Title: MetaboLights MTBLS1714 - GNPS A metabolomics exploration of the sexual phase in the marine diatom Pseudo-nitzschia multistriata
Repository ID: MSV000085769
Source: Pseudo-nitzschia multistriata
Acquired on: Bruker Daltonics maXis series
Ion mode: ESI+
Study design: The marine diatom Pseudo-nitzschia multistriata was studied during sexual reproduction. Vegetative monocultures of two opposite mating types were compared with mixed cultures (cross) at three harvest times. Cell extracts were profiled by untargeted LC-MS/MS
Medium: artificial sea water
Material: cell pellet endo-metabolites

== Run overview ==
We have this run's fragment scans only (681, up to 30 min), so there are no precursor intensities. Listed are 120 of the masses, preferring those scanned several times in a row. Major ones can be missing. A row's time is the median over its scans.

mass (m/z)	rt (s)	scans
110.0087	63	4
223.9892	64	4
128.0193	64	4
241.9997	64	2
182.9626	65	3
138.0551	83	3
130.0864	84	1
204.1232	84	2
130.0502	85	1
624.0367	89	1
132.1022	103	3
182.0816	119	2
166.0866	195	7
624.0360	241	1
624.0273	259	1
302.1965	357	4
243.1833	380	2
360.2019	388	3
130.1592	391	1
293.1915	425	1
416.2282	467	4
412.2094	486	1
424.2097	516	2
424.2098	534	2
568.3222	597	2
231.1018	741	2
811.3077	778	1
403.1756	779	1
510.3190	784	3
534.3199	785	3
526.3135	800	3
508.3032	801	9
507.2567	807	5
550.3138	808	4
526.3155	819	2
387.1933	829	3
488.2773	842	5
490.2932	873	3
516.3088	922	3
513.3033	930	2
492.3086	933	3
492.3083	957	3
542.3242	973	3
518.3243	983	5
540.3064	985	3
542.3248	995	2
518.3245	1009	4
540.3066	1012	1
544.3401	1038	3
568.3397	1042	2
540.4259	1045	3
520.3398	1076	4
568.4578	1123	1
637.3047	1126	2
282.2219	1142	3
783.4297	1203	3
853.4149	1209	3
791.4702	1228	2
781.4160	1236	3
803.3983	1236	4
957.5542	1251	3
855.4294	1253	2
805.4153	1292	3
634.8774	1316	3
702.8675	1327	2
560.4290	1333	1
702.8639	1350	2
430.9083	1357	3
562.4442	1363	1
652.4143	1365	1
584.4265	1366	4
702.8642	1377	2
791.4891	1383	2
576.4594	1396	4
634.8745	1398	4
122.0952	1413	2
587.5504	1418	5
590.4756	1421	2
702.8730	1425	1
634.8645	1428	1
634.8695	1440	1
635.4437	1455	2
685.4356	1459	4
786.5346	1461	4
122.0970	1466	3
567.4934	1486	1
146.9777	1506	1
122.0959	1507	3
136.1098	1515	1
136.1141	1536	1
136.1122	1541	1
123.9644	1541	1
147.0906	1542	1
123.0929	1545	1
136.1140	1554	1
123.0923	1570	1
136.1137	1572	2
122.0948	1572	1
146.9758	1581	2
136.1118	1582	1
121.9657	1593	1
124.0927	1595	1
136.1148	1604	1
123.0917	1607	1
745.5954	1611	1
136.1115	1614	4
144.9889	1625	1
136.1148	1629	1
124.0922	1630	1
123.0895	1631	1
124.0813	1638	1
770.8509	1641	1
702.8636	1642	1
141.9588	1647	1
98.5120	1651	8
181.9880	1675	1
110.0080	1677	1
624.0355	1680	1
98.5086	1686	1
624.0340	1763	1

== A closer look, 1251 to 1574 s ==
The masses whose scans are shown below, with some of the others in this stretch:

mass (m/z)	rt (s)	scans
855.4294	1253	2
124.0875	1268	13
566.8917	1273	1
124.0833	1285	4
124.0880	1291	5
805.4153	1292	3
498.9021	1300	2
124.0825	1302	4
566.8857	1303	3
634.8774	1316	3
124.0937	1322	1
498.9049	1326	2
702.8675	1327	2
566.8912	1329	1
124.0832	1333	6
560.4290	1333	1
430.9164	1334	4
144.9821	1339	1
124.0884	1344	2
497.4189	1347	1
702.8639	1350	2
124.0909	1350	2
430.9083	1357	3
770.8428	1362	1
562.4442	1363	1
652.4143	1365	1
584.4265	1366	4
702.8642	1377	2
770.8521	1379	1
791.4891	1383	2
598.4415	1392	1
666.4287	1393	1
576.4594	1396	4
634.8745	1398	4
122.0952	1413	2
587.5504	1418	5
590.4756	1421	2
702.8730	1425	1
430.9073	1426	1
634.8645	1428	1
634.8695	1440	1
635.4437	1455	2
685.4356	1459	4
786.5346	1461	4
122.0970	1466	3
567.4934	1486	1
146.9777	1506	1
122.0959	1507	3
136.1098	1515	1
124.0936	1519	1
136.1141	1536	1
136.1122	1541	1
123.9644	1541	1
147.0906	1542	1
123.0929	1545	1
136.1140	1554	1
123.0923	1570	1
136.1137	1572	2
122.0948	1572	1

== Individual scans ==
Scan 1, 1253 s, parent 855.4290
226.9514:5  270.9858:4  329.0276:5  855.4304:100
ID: Best ion formula, uncertain: C48H64NaO12+. A better scan would help confirm this.
Peaks:
- m/z 855.4304 C48H64NaO12+ (precursor)
- m/z 329.0276 C14H10NaO8+

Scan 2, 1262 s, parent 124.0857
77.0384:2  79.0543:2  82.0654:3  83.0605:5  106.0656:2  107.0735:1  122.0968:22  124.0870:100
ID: By mass alone: 83.0605 C4H7N2+, 82.0654 C5H8N+, 79.0543 C6H7+, 77.0384 C6H5+.

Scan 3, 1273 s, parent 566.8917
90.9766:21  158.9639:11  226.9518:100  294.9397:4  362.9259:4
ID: Likely salt cluster ion.

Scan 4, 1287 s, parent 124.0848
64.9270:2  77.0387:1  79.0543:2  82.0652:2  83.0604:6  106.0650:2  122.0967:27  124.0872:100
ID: No annotation.

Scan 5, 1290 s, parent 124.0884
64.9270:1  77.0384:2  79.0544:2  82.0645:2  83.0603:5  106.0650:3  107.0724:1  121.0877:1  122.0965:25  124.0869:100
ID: By mass alone: 83.0603 C4H7N2+, 79.0544 C6H7+, 77.0384 C6H5+.

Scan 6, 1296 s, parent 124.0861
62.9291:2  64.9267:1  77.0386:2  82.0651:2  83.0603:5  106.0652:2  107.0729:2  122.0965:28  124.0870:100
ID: By mass alone: 83.0603 C4H7N2+, 82.0651 C5H8N+, 77.0386 C6H5+.

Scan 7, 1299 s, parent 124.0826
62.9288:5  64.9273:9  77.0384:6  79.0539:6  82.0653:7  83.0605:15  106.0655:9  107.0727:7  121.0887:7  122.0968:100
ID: No annotation.

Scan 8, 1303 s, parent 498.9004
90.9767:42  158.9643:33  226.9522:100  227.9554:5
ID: Likely salt cluster ion.

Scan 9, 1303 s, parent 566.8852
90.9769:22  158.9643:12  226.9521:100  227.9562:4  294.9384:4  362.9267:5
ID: Likely salt cluster ion.

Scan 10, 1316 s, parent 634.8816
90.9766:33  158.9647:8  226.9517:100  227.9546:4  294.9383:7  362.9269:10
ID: Likely inorganic or metal-containing ion.

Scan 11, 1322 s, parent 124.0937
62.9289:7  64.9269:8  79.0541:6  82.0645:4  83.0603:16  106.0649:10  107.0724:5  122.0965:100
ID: Not annotated.

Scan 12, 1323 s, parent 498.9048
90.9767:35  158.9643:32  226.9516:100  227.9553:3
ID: Likely salt cluster ion.

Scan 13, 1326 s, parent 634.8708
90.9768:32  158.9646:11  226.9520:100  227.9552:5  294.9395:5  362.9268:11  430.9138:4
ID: Likely inorganic or metal-containing ion.

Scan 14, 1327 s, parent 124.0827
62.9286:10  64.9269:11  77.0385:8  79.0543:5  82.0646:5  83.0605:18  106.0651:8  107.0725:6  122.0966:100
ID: Unassigned.

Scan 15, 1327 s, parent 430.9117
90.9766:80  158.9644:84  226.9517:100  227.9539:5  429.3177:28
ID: Likely salt cluster ion.

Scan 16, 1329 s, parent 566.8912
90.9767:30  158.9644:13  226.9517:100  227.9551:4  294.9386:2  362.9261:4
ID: Likely salt cluster ion.

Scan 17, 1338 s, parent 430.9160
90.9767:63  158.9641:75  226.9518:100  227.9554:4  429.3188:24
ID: Likely salt cluster ion.

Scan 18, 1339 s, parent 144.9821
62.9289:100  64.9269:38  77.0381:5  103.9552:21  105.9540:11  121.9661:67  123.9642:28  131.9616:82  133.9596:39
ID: Likely inorganic or metal-containing ion.

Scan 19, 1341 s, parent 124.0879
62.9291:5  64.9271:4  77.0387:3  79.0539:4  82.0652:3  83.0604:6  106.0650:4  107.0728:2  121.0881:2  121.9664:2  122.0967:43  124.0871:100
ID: Best ion formula, uncertain: C6H10N3+.

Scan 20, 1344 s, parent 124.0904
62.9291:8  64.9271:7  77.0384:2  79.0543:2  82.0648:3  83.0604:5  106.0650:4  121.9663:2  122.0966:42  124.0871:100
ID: No annotation.

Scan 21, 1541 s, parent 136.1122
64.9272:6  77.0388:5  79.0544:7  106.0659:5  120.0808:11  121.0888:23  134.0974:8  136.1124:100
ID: Composition C9H14N+; not identified further.
Peaks:
- m/z 136.1124 C9H14N+ (precursor)
- m/z 121.0888 C8H11N+•
- m/z 120.0808 C8H10N+ (loss of CH4)
- m/z 106.0659 C7H8N+ (loss of C2H6)
- m/z 79.0544 C6H7+ (loss of C3H7N)
- m/z 77.0388 C6H5+ (loss of C3H9N)

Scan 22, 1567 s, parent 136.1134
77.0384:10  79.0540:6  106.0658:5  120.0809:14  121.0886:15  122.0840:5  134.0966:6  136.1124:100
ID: Composition C9H14N+; not identified further.
Peaks:
- m/z 136.1124 C9H14N+ (precursor)
- m/z 121.0886 C8H11N+•
- m/z 120.0809 C8H10N+ (loss of CH4)
- m/z 106.0658 C7H8N+ (loss of C2H6)
- m/z 79.0540 C6H7+ (loss of C3H7N)
- m/z 77.0384 C6H5+ (loss of C3H9N)

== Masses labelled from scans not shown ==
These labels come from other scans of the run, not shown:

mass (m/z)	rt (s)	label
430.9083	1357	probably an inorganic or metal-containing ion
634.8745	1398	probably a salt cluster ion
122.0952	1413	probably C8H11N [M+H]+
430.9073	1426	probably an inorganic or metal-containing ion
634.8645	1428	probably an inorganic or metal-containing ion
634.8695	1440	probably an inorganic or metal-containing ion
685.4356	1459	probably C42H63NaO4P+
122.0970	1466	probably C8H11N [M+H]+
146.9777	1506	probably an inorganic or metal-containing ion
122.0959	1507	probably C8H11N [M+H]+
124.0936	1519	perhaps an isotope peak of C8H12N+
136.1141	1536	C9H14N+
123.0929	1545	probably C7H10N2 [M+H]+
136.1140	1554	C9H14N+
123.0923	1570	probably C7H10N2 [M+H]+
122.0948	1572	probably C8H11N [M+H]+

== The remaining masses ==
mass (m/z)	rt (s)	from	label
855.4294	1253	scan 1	tentatively C48H64NaO12+
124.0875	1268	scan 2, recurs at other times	unknown (perhaps background, or a peak's tail)
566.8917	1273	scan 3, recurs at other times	probably a salt cluster ion (perhaps background, or a peak's tail)
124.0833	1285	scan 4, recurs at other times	unknown (perhaps background, or a peak's tail)
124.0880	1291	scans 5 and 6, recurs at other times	unknown (perhaps background, or a peak's tail)
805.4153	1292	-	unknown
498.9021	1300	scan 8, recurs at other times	probably a salt cluster ion (perhaps background, or a peak's tail)
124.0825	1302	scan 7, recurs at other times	unknown (perhaps background, or a peak's tail)
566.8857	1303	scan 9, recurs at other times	probably a salt cluster ion (perhaps background, or a peak's tail)
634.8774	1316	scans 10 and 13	probably an inorganic or metal-containing ion
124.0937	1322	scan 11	unknown
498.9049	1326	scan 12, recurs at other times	probably a salt cluster ion (perhaps background, or a peak's tail)
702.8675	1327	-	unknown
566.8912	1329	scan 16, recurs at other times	probably a salt cluster ion (perhaps background, or a peak's tail)
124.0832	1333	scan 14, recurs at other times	unknown (perhaps background, or a peak's tail)
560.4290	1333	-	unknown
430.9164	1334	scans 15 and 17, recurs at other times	probably a salt cluster ion (perhaps background, or a peak's tail)
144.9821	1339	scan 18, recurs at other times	probably an inorganic or metal-containing ion (perhaps background, or a peak's tail)
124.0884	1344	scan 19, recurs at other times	tentatively C6H10N3+ (perhaps background, or a peak's tail)
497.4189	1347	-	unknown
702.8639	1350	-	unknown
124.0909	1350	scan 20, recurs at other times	unknown (perhaps background, or a peak's tail)
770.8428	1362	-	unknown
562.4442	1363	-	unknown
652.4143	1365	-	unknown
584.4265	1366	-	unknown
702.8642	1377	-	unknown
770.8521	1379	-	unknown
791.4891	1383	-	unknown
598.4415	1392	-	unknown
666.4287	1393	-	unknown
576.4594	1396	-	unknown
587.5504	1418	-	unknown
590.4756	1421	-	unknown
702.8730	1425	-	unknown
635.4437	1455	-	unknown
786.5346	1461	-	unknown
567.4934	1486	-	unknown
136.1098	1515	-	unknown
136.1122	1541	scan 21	C9H14N+
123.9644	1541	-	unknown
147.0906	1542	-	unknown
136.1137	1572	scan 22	C9H14N+